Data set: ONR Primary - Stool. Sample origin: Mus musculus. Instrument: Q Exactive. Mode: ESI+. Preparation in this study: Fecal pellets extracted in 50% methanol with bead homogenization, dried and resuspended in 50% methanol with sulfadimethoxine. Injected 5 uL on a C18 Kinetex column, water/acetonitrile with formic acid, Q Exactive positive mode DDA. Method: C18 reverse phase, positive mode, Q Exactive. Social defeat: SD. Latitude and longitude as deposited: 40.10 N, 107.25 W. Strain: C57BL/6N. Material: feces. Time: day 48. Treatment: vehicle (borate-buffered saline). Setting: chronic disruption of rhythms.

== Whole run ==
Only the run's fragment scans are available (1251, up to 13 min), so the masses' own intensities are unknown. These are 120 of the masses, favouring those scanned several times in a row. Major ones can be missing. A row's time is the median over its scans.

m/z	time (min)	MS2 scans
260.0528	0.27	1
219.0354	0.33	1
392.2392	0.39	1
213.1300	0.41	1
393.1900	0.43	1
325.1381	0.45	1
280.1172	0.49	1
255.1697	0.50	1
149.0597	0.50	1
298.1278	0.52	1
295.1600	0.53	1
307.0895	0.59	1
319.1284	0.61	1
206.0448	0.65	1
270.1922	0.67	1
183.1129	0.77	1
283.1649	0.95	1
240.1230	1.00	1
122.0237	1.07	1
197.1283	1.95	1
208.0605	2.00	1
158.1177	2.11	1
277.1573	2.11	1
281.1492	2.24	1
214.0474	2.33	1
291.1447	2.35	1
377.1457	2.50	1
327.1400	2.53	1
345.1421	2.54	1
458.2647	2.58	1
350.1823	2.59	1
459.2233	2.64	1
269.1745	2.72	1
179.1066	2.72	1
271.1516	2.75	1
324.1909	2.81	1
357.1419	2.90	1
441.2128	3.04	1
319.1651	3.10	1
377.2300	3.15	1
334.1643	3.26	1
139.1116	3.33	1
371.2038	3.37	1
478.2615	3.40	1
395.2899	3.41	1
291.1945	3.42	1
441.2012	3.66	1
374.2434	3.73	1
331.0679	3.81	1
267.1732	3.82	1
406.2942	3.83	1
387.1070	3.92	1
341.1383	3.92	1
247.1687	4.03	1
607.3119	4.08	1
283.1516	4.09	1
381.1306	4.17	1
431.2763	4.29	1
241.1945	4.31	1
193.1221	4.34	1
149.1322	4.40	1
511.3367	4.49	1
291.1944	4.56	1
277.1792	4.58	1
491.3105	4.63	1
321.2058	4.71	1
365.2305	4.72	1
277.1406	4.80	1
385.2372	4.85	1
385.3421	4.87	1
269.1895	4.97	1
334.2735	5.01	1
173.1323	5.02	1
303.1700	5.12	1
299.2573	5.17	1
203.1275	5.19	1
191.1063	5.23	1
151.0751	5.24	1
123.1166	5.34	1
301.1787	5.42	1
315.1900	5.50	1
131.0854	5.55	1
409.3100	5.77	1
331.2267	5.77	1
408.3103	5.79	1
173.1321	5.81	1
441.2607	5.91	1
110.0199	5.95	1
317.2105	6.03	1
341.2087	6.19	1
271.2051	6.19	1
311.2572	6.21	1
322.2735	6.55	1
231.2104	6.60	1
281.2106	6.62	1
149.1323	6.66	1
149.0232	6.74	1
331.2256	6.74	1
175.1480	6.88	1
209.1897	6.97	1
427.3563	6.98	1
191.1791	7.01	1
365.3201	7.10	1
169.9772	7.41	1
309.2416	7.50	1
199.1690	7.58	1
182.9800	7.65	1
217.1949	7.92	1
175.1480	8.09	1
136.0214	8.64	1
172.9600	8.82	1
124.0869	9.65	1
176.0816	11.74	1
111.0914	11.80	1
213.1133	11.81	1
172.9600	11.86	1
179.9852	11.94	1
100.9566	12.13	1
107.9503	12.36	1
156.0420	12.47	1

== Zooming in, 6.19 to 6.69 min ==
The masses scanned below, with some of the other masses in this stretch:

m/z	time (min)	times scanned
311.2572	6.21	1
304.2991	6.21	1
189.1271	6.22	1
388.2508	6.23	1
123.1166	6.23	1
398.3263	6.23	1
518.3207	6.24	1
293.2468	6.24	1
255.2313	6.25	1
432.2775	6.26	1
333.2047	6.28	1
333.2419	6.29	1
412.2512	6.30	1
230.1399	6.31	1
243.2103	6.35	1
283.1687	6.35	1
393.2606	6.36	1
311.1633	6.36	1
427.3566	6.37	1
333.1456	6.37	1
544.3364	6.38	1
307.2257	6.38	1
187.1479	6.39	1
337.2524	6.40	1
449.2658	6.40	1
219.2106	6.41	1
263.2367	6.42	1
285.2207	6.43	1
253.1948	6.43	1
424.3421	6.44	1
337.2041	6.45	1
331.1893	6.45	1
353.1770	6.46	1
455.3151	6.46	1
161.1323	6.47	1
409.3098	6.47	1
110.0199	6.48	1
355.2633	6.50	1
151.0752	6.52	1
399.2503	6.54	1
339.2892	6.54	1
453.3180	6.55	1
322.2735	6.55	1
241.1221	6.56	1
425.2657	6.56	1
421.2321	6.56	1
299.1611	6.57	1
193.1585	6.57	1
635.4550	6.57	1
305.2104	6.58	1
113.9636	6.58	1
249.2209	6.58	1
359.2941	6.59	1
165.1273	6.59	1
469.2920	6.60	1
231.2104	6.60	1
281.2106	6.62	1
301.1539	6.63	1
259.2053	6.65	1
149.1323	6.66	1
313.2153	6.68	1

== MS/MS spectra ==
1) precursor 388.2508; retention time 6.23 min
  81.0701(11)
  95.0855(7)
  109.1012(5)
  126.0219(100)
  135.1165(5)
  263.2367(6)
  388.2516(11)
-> Likely the lipid FA 18:2 amide of taurine (C20H37NO4S, [M+H]+).
Peak assignments:
  m/z 81.0701 C6H9+
  m/z 95.0855 C7H11+
  m/z 109.1012 C8H13+
  m/z 126.0219 C2H8NO3S+
  m/z 135.1165 C10H15+
  m/z 263.2367 C18H31O+
  m/z 388.2516 C20H38NO4S+ precursor

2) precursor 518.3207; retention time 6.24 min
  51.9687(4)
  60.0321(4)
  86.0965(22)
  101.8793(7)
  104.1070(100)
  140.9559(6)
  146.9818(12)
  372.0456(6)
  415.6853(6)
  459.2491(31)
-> Likely the lipid LPC 16:0 (C24H50NO7P, [M+Na]+).
Peak assignments:
  m/z 86.0965 C5H12N+
  m/z 104.1070 C5H14NO+
  m/z 146.9818 C2H5NaO4P+
  m/z 459.2491 C21H41NaO7P+ loss of C3H9N

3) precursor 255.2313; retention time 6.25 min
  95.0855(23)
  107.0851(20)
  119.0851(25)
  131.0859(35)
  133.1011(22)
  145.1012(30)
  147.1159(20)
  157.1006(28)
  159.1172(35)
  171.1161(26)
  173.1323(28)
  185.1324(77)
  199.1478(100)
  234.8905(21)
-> Ion formula probably C16H31O2+.

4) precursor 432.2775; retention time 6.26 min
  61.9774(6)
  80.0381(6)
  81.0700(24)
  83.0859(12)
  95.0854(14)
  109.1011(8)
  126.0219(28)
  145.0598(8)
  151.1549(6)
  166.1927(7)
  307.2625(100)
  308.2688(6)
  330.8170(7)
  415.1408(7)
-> Small ions: 109.1011 C8H13+, 95.0854 C7H11+, 83.0859 C6H11+, 81.0700 C6H9+.

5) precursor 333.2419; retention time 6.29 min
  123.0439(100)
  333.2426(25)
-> Ion formula C21H33O3+; adduct and structure open.
Peak assignments:
  m/z 123.0439 C7H7O2+
  m/z 333.2426 C21H33O3+ precursor

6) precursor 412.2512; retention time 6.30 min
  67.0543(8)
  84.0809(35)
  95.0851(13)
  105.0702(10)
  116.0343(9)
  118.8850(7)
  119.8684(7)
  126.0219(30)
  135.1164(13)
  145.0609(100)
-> Ion formula probably C22H38NO4S+. The call may need more than this one scan. Some main peaks are unassigned, so the spectrum may be mixed.

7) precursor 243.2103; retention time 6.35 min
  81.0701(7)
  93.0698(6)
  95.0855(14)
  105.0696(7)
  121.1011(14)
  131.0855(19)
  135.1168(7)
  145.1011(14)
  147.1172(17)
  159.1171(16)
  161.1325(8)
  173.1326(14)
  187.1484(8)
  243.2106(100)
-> Ion formula C18H27+; adduct and structure open.
Structure candidates for C18H28O [M+H-H2O]+, most likely first:
  CCC=CCC=CCC=CC=CC(O)CC=CCC (in silico), p=4%
  CCC=CCC=CC=CC(O)CC=CCC=CCC (in silico), p=3%
  CCC=CCC=CCC=CCC=CC=CC(O)CC (in silico), p=3%
  other, p=90%
Peak assignments:
  m/z 81.0701 C6H9+
  m/z 93.0698 C7H9+
  m/z 95.0855 C7H11+
  m/z 105.0696 C8H9+
  m/z 121.1011 C9H13+
  m/z 131.0855 C10H11+
  m/z 135.1168 C10H15+
  m/z 145.1011 C11H13+ loss of C7H14
  m/z 147.1172 C11H15+ loss of C7H12
  m/z 159.1171 C12H15+ loss of C6H12
  m/z 161.1325 C12H17+ loss of C6H10
  m/z 173.1326 C13H17+ loss of C5H10
  m/z 187.1484 C14H19+ loss of C4H8
  m/z 243.2106 C18H27+ precursor

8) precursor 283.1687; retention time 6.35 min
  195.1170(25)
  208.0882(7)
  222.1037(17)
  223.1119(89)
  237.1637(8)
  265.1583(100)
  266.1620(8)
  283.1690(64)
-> Ion formula C19H23O2+; adduct and structure open.
Peak assignments:
  m/z 195.1170 C15H15+ loss of C4H8O2
  m/z 222.1037 C16H14O+•
  m/z 223.1119 C16H15O+ loss of C3H8O
  m/z 237.1637 C18H21+ loss of CH2O2
  m/z 265.1583 C19H21O+ loss of H2O
  m/z 283.1690 C19H23O2+ precursor

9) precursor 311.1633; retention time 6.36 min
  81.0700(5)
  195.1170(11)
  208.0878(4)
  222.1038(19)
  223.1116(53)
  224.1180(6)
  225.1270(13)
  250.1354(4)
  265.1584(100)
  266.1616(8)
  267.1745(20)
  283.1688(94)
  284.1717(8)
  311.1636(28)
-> Ion formula C20H23O3+; adduct and structure open.
Peak assignments:
  m/z 81.0700 C6H9+
  m/z 195.1170 C15H15+
  m/z 222.1038 C16H14O+•
  m/z 223.1116 C16H15O+ loss of C4H8O2
  m/z 225.1270 C16H17O+ loss of C4H6O2
  m/z 265.1584 C19H21O+ loss of CH2O2
  m/z 267.1745 C19H23O+ loss of CO2
  m/z 283.1688 C19H23O2+ loss of CO
  m/z 311.1636 C20H23O3+ precursor

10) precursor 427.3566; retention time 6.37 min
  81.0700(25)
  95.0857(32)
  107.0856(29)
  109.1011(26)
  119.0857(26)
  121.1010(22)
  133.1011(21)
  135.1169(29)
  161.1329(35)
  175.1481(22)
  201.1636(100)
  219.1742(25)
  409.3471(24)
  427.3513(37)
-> Ion formula C29H47O2+; adduct and structure open. Likely class: Prenol lipids.
Peak assignments:
  m/z 81.0700 C6H9+
  m/z 95.0857 C7H11+
  m/z 107.0856 C8H11+
  m/z 109.1011 C8H13+
  m/z 119.0857 C9H11+
  m/z 121.1010 C9H13+
  m/z 133.1011 C10H13+
  m/z 135.1169 C10H15+
  m/z 161.1329 C12H17+
  m/z 175.1481 C13H19+
  m/z 201.1636 C15H21+
  m/z 219.1742 C15H23O+
  m/z 409.3471 C29H45O+ loss of H2O

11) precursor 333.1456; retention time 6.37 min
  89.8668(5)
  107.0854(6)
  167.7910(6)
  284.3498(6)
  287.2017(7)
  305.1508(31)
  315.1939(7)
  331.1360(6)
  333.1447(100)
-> Ion formula C20H22NaO3+; adduct and structure open. This ion alone may not settle the call.
Peak assignments:
  m/z 107.0854 C8H11+
  m/z 305.1508 C19H22NaO2+ loss of CO
  m/z 333.1447 C20H22NaO3+ precursor

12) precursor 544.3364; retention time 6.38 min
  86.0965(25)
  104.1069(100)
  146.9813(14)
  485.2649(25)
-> Likely formula C26H52NO7P ([M+Na]+, ion C26H52NNaO7P+). Likely class: Glycerophospholipids.
Peak assignments:
  m/z 86.0965 C5H12N+
  m/z 104.1069 C5H14NO+
  m/z 146.9813 C2H5NaO4P+
  m/z 485.2649 C23H43NaO7P+ loss of C3H9N

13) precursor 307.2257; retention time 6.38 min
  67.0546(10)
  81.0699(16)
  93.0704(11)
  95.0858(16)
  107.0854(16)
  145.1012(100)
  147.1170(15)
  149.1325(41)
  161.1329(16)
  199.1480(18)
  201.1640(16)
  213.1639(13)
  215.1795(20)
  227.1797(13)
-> Likely formula C19H30O3 ([M+H]+, ion C19H31O3+).
Structure candidates for C19H30O3 [M+H]+, most likely first:
  Oxandrolone, CC12COC(=O)CC1CCC1C2CCC2(C)C1CCC2(C)O, p=11%
  CC12CCC(O)CC1CCC1C2CCC2(C)C(O)C(=O)CC12, p=11%
  CC(=O)OC1CCC2(C)C(CCC3C(C=O)C(C)CCC32)C1, p=7%
  CC12CCC(=O)OC1CCC1C2CCC2(C)C1CCC2(C)O, p=5%
  3beta-Hydroxy-homo-17a-oxa-5alpha-androstan-17-one, CC12CCC3C(CCC4CC(O)CCC43C)C1CCC(=O)O2, p=4%
  other, p=62%
Peak assignments:
  m/z 67.0546 C5H7+
  m/z 81.0699 C6H9+
  m/z 93.0704 C7H9+
  m/z 95.0858 C7H11+
  m/z 107.0854 C8H11+
  m/z 145.1012 C11H13+
  m/z 147.1170 C11H15+
  m/z 149.1325 C11H17+
  m/z 161.1329 C12H17+
  m/z 201.1640 C15H21+
  m/z 213.1639 C16H21+
  m/z 215.1795 C16H23+ loss of C3H8O3
  m/z 227.1797 C17H23+

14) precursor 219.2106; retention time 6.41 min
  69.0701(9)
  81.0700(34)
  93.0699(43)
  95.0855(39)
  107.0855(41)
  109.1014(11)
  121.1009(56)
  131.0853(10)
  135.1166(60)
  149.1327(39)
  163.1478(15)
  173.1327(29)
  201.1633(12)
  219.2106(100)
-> Ion formula C16H27+; adduct and structure open.
Peak assignments:
  m/z 69.0701 C5H9+
  m/z 81.0700 C6H9+
  m/z 93.0699 C7H9+
  m/z 95.0855 C7H11+
  m/z 107.0855 C8H11+
  m/z 109.1014 C8H13+
  m/z 121.1009 C9H13+ loss of C7H14
  m/z 135.1166 C10H15+ loss of C6H12
  m/z 149.1327 C11H17+ loss of C5H10
  m/z 163.1478 C12H19+ loss of C4H8
  m/z 219.2106 C16H27+ precursor

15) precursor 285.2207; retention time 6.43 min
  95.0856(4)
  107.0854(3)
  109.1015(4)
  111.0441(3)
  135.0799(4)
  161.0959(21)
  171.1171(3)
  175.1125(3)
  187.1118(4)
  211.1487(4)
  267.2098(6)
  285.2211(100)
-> Ion formula C20H29O+; adduct and structure open. Likely class: Prenol lipids.
Peak assignments:
  m/z 95.0856 C7H11+
  m/z 107.0854 C8H11+
  m/z 109.1015 C8H13+
  m/z 135.0799 C9H11O+
  m/z 161.0959 C11H13O+
  m/z 171.1171 C13H15+
  m/z 175.1125 C12H15O+
  m/z 187.1118 C13H15O+ loss of C7H14
  m/z 211.1487 C16H19+ loss of C4H10O
  m/z 267.2098 C20H27+ loss of H2O
  m/z 285.2211 C20H29O+ precursor

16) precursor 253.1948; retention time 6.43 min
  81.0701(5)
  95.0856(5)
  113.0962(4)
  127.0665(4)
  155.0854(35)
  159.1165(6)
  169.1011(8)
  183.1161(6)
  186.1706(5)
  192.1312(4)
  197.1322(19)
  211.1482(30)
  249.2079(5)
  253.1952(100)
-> Ion formula C19H25+; adduct and structure open.
Peak assignments:
  m/z 81.0701 C6H9+
  m/z 95.0856 C7H11+
  m/z 155.0854 C12H11+ loss of C7H14
  m/z 159.1165 C12H15+ loss of C7H10
  m/z 169.1011 C13H13+ loss of C6H12
  m/z 183.1161 C14H15+ loss of C5H10
  m/z 197.1322 C15H17+ loss of C4H8
  m/z 211.1482 C16H19+ loss of C3H6
  m/z 253.1952 C19H25+ precursor

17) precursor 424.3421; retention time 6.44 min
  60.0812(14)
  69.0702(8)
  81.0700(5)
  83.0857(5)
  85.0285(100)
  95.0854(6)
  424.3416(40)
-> Ion formula C25H46NO4+; adduct and structure open. Likely class: Fatty Acyls.
Peak assignments:
  m/z 60.0812 C3H10N+
  m/z 69.0702 C5H9+
  m/z 81.0700 C6H9+
  m/z 83.0857 C6H11+
  m/z 85.0285 C4H5O2+
  m/z 95.0854 C7H11+
  m/z 424.3416 C25H46NO4+ precursor

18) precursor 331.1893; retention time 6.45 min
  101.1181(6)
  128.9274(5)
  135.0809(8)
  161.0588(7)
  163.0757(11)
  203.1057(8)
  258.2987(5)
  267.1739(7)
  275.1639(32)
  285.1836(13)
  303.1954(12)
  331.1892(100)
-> Ion formula C20H27O4+; adduct and structure open.
Structure candidates for C20H26O4 [M+H]+, most likely first:
  15-Hydroxy-7-oxodehydroabietic acid, CC(C)(O)c1ccc2c(c1)C(=O)CC1C(C)(C(=O)O)CCCC21C, p=27%
  other, p=73%
Peak assignments:
  m/z 135.0809 C9H11O+
  m/z 161.0588 C10H9O2+
  m/z 163.0757 C10H11O2+
  m/z 203.1057 C13H15O2+
  m/z 267.1739 C19H23O+ loss of CH2O2 + H2O
  m/z 275.1639 C17H23O3+ loss of C3H4O
  m/z 285.1836 C19H25O2+ loss of CH2O2
  m/z 303.1954 C19H27O3+ loss of CO
  m/z 331.1892 C20H27O4+ precursor

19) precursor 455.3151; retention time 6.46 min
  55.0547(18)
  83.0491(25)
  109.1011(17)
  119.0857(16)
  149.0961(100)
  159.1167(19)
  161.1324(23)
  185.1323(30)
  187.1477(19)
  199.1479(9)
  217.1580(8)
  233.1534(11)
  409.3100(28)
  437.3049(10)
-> Ion formula C29H43O4+; adduct and structure open.
Peak assignments:
  m/z 55.0547 C4H7+
  m/z 83.0491 C5H7O+
  m/z 109.1011 C8H13+
  m/z 119.0857 C9H11+
  m/z 149.0961 C10H13O+
  m/z 159.1167 C12H15+
  m/z 161.1324 C12H17+
  m/z 185.1323 C14H17+
  m/z 187.1477 C14H19+
  m/z 199.1479 C15H19+
  m/z 217.1580 C15H21O+
  m/z 233.1534 C15H21O2+
  m/z 409.3100 C28H41O2+ loss of CH2O2
  m/z 437.3049 C29H41O3+ loss of H2O

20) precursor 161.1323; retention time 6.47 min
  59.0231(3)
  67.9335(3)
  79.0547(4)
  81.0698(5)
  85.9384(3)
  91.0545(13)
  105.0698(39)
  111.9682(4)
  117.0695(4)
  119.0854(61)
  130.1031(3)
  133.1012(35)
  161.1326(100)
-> Ion formula C12H17+; adduct and structure open.
Peak assignments:
  m/z 79.0547 C6H7+ loss of C6H10
  m/z 81.0698 C6H9+ loss of C6H8
  m/z 91.0545 C7H7+ loss of C5H10
  m/z 105.0698 C8H9+ loss of C4H8
  m/z 117.0695 C9H9+ loss of C3H8
  m/z 119.0854 C9H11+ loss of C3H6
  m/z 133.1012 C10H13+ loss of C2H4
  m/z 161.1326 C12H17+ precursor

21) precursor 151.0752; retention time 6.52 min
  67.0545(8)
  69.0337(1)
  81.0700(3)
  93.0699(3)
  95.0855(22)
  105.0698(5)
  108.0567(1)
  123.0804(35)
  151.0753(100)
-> Ion formula C9H11O2+; adduct and structure open.
Peak assignments:
  m/z 67.0545 C5H7+ loss of C4H4O2
  m/z 69.0337 C4H5O+ loss of C5H6O
  m/z 81.0700 C6H9+ loss of C3H2O2
  m/z 93.0699 C7H9+ loss of C2H2O2
  m/z 95.0855 C7H11+ loss of C2O2
  m/z 105.0698 C8H9+ loss of CH2O2
  m/z 123.0804 C8H11O+ loss of CO
  m/z 151.0753 C9H11O2+ precursor

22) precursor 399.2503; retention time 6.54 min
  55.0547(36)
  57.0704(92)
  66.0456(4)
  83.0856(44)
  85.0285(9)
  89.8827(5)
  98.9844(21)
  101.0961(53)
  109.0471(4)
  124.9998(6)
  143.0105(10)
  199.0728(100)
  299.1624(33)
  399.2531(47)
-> C18H39O7P, seen as [M+H]+; assigned to Tri(butoxyethyl)phosphate, CCCCOCCOP(=O)(OCCOCCCC)OCCOCCCC. Likely class: Organic phosphoric acids and derivatives.
Structure candidates for C18H39O7P [M+H]+, most likely first:
  Tri(butoxyethyl)phosphate, CCCCOCCOP(=O)(OCCOCCCC)OCCOCCCC, p=97%
  other, p=3%
Peak assignments:
  m/z 55.0547 C4H7+
  m/z 57.0704 C4H9+ (*CCCC)
  m/z 83.0856 C6H11+
  m/z 85.0285 C4H5O2+
  m/z 98.9844 H4O4P+
  m/z 101.0961 C6H13O+ (*CCOCCCC)
  m/z 124.9998 C2H6O4P+
  m/z 143.0105 C2H8O5P+
  m/z 199.0728 C6H16O5P+
  m/z 299.1624 C12H28O6P+ (*OP(=O)(OCCOCCCC)OCCOCCCC)
  m/z 399.2531 C18H40O7P+ precursor

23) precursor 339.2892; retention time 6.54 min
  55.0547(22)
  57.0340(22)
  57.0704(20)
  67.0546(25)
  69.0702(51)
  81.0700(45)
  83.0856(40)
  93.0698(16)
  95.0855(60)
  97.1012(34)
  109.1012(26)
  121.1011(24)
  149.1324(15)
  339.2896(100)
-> Ion formula C21H39O3+; adduct and structure open. Likely class: Glycerolipids.
Peak assignments:
  m/z 55.0547 C4H7+
  m/z 57.0340 C3H5O+
  m/z 57.0704 C4H9+
  m/z 67.0546 C5H7+
  m/z 69.0702 C5H9+
  m/z 81.0700 C6H9+
  m/z 83.0856 C6H11+
  m/z 93.0698 C7H9+
  m/z 95.0855 C7H11+
  m/z 97.1012 C7H13+
  m/z 109.1012 C8H13+
  m/z 121.1011 C9H13+
  m/z 149.1324 C11H17+
  m/z 339.2896 C21H39O3+ precursor

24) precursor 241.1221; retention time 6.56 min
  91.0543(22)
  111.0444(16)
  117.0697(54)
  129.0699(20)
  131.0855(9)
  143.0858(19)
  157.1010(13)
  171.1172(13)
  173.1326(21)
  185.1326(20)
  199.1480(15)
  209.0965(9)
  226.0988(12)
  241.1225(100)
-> Ion formula C16H17O2+; adduct and structure open.
Peak assignments:
  m/z 91.0543 C7H7+
  m/z 111.0444 C6H7O2+
  m/z 117.0697 C9H9+
  m/z 129.0699 C10H9+
  m/z 131.0855 C10H11+
  m/z 143.0858 C11H11+ loss of C5H6O2
  m/z 157.1010 C12H13+ loss of C4H4O2
  m/z 171.1172 C13H15+ loss of C3H2O2
  m/z 185.1326 C14H17+ loss of C2O2
  m/z 209.0965 C15H13O+ loss of CH4O
  m/z 226.0988 C15H14O2+•
  m/z 241.1225 C16H17O2+ precursor

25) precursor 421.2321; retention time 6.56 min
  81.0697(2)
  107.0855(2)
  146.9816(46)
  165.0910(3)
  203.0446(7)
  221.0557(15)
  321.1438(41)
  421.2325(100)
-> Elutes with scan 22, and together they fit one molecule, C18H39O7P, as [M+H]+ there and [M+Na]+ here. The ion is then C18H39NaO7P+.
Structure candidates for C18H39O7P [M+Na]+, most likely first:
  Tri(butoxyethyl)phosphate, CCCCOCCOP(=O)(OCCOCCCC)OCCOCCCC, p=17%
  other, p=83%
Peak assignments:
  m/z 81.0697 C6H9+
  m/z 107.0855 C8H11+
  m/z 146.9816 C2H5NaO4P+
  m/z 165.0910 C10H13O2+
  m/z 203.0446 C6H13NaO4P+
  m/z 221.0557 C6H15NaO5P+
  m/z 321.1438 C12H27NaO6P+
  m/z 421.2325 C18H39NaO7P+ precursor

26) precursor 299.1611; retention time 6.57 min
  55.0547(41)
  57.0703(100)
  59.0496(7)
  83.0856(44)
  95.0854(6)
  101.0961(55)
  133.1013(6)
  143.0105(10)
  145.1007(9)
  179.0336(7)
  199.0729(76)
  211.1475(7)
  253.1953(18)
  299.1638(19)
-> Putatively Bis(2-butoxyethyl) hydrogen phosphate (C12H27O6P, [M+H]+): CCCCOCCOP(=O)(O)OCCOCCCC Isomers are not excluded.
Peak assignments:
  m/z 55.0547 C4H7+
  m/z 57.0703 C4H9+ (*CCCC)
  m/z 59.0496 C3H7O+
  m/z 83.0856 C6H11+
  m/z 101.0961 C6H13O+ (*CCOCCCC)
  m/z 143.0105 C2H8O5P+
  m/z 199.0729 C6H16O5P+ (*OP(=O)(O)OCCOCCCC)
  m/z 299.1638 C12H28O6P+ precursor

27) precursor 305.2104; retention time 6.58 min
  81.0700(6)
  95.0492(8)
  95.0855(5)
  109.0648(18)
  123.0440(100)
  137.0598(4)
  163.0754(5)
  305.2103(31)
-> Ion formula probably C19H29O3+.
Peak assignments:
  m/z 81.0700 C6H9+
  m/z 95.0492 C6H7O+
  m/z 95.0855 C7H11+
  m/z 109.0648 C7H9O+
  m/z 123.0440 C7H7O2+
  m/z 137.0598 C8H9O2+
  m/z 163.0754 C10H11O2+
  m/z 305.2103 C19H29O3+ precursor

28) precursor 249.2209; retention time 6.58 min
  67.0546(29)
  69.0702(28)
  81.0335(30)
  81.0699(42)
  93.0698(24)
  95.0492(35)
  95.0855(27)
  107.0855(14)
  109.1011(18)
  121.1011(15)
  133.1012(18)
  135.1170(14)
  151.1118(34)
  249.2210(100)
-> Ion formula C17H29O+; adduct and structure open.
Peak assignments:
  m/z 67.0546 C5H7+
  m/z 69.0702 C5H9+
  m/z 81.0335 C5H5O+
  m/z 81.0699 C6H9+
  m/z 93.0698 C7H9+
  m/z 95.0492 C6H7O+
  m/z 95.0855 C7H11+
  m/z 107.0855 C8H11+
  m/z 109.1011 C8H13+
  m/z 121.1011 C9H13+
  m/z 133.1012 C10H13+
  m/z 135.1170 C10H15+
  m/z 151.1118 C10H15O+ loss of C7H14
  m/z 249.2210 C17H29O+ precursor

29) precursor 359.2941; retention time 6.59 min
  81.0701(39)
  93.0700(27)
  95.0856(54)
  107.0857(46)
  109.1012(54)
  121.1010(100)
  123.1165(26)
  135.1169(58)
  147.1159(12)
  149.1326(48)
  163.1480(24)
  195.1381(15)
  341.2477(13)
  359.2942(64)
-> Ion formula C24H39O2+; adduct and structure open.
Peak assignments:
  m/z 81.0701 C6H9+
  m/z 93.0700 C7H9+
  m/z 95.0856 C7H11+
  m/z 107.0857 C8H11+
  m/z 109.1012 C8H13+
  m/z 121.1010 C9H13+
  m/z 123.1165 C9H15+
  m/z 135.1169 C10H15+
  m/z 147.1159 C11H15+
  m/z 149.1326 C11H17+
  m/z 163.1480 C12H19+
  m/z 195.1381 C12H19O2+
  m/z 359.2942 C24H39O2+ precursor

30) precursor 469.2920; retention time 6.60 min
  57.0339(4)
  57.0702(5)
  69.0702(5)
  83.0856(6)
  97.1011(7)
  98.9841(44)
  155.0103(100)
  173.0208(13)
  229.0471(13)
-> [M+H]+ of LPG O-16:1, C22H45O8P.
Peak assignments:
  m/z 57.0339 C3H5O+
  m/z 57.0702 C4H9+
  m/z 69.0702 C5H9+
  m/z 83.0856 C6H11+
  m/z 97.1011 C7H13+
  m/z 98.9841 H4O4P+
  m/z 155.0103 C3H8O5P+
  m/z 173.0208 C3H10O6P+
  m/z 229.0471 C6H14O7P+

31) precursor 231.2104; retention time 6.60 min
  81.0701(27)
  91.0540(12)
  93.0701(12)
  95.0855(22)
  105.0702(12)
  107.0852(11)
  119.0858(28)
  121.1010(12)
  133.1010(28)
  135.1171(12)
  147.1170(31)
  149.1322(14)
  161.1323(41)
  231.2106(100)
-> Ion formula C17H27+; adduct and structure open.
Peak assignments:
  m/z 81.0701 C6H9+
  m/z 91.0540 C7H7+
  m/z 93.0701 C7H9+
  m/z 95.0855 C7H11+
  m/z 105.0702 C8H9+
  m/z 107.0852 C8H11+
  m/z 119.0858 C9H11+
  m/z 121.1010 C9H13+
  m/z 133.1010 C10H13+ loss of C7H14
  m/z 135.1171 C10H15+ loss of C7H12
  m/z 147.1170 C11H15+ loss of C6H12
  m/z 149.1322 C11H17+ loss of C6H10
  m/z 161.1323 C12H17+ loss of C5H10
  m/z 231.2106 C17H27+ precursor

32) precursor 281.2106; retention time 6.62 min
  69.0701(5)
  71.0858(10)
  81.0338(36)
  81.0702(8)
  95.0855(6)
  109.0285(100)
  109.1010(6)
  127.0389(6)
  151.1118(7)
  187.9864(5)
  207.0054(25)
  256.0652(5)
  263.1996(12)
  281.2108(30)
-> Ion formula C17H29O3+; adduct and structure open.
Peak assignments:
  m/z 69.0701 C5H9+
  m/z 71.0858 C5H11+
  m/z 81.0338 C5H5O+
  m/z 81.0702 C6H9+
  m/z 95.0855 C7H11+
  m/z 109.0285 C6H5O2+
  m/z 109.1010 C8H13+
  m/z 127.0389 C6H7O3+
  m/z 151.1118 C10H15O+
  m/z 263.1996 C17H27O2+ loss of H2O
  m/z 281.2108 C17H29O3+ precursor

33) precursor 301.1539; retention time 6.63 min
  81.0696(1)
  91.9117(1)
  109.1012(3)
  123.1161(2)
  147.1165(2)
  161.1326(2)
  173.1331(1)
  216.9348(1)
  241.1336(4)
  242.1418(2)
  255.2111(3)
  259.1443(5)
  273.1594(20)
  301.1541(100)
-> Ion formula probably C17H21N2O3+. This scan alone may not settle the call.
Peak assignments:
  m/z 81.0696 C6H9+
  m/z 109.1012 C8H13+
  m/z 123.1161 C9H15+
  m/z 147.1165 C11H15+
  m/z 161.1326 C12H17+
  m/z 173.1331 C13H17+
  m/z 241.1336 C15H17N2O+ loss of C2H4O2
  m/z 242.1418 C15H18N2O+•
  m/z 259.1443 C15H19N2O2+ loss of C2H2O
  m/z 273.1594 C16H21N2O2+ loss of CO
  m/z 301.1541 C17H21N2O3+ precursor

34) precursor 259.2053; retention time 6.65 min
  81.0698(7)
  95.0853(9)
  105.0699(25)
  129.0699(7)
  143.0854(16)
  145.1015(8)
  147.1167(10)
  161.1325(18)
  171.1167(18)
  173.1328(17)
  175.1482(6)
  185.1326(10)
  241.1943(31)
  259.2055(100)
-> Ion formula C18H27O+; adduct and structure open. Likely class: Fatty Acyls.
Peak assignments:
  m/z 81.0698 C6H9+
  m/z 95.0853 C7H11+
  m/z 105.0699 C8H9+
  m/z 129.0699 C10H9+
  m/z 143.0854 C11H11+
  m/z 145.1015 C11H13+
  m/z 147.1167 C11H15+
  m/z 161.1325 C12H17+ loss of C6H10O
  m/z 171.1167 C13H15+ loss of C5H12O
  m/z 173.1328 C13H17+ loss of C5H10O
  m/z 175.1482 C13H19+ loss of C5H8O
  m/z 185.1326 C14H17+ loss of C4H10O
  m/z 241.1943 C18H25+ loss of H2O
  m/z 259.2055 C18H27O+ precursor

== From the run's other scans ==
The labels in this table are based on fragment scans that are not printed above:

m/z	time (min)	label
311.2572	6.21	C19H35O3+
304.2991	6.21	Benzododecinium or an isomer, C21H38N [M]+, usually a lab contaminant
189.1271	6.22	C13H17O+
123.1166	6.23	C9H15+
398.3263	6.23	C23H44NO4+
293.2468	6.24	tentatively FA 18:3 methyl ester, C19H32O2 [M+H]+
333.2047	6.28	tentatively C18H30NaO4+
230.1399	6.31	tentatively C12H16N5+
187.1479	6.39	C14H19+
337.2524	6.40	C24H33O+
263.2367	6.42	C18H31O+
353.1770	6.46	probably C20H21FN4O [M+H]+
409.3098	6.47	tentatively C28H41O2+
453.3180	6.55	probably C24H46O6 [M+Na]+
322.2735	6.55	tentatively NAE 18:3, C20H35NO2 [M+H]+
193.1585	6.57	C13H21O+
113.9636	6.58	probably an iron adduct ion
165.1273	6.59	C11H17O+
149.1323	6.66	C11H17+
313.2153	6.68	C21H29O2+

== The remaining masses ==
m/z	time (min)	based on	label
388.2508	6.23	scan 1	likely FA 18:2 amide of taurine, C20H37NO4S [M+H]+
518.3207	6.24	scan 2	likely LPC 16:0, C24H50NO7P [M+Na]+
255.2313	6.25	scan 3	tentatively C16H31O2+
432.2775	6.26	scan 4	not assigned
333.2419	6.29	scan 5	C21H33O3+
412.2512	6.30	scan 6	tentatively C22H38NO4S+ (the spectrum may be mixed)
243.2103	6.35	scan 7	C18H27+
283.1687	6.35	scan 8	C19H23O2+
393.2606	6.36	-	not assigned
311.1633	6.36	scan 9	C20H23O3+
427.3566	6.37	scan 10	C29H47O2+
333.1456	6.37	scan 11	probably C20H22NaO3+
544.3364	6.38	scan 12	probably C26H52NO7P [M+Na]+
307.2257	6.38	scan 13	probably C19H30O3 [M+H]+
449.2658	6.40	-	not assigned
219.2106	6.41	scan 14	C16H27+
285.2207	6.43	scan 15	C20H29O+
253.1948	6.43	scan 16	C19H25+
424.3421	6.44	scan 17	C25H46NO4+
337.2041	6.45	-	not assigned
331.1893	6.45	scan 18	C20H27O4+
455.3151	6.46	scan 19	C29H43O4+
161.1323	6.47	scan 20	C12H17+
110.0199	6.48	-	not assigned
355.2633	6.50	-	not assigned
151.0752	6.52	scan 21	C9H11O2+
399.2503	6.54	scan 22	Tri(butoxyethyl)phosphate, C18H39O7P [M+H]+, usually a lab contaminant
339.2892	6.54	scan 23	C21H39O3+
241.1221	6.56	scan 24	C16H17O2+
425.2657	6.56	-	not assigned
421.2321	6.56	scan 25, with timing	probably [M+Na]+ of the molecule that gives 399.2503 (Tri(butoxyethyl)phosphate), usually a lab contaminant
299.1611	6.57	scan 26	putatively Bis(2-butoxyethyl) hydrogen phosphate, C12H27O6P [M+H]+, usually a lab contaminant
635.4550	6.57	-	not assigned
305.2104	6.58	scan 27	tentatively C19H29O3+
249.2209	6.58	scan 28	C17H29O+
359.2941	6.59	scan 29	C24H39O2+
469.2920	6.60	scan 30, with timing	LPG O-16:1, C22H45O8P [M+H]+, though it may just be [M+K]+ of the molecule that gives 453.3180 (C24H46O6)
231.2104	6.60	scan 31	C17H27+
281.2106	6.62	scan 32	C17H29O3+
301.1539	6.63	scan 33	tentatively C17H21N2O3+
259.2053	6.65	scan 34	C18H27O+

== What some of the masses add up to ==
- At 6.54 min, 2 masses probably come from one molecule, Tri(butoxyethyl)phosphate (C18H39O7P), usually a lab contaminant: 399.2503 [M+H]+ and 421.2321 [M+Na]+.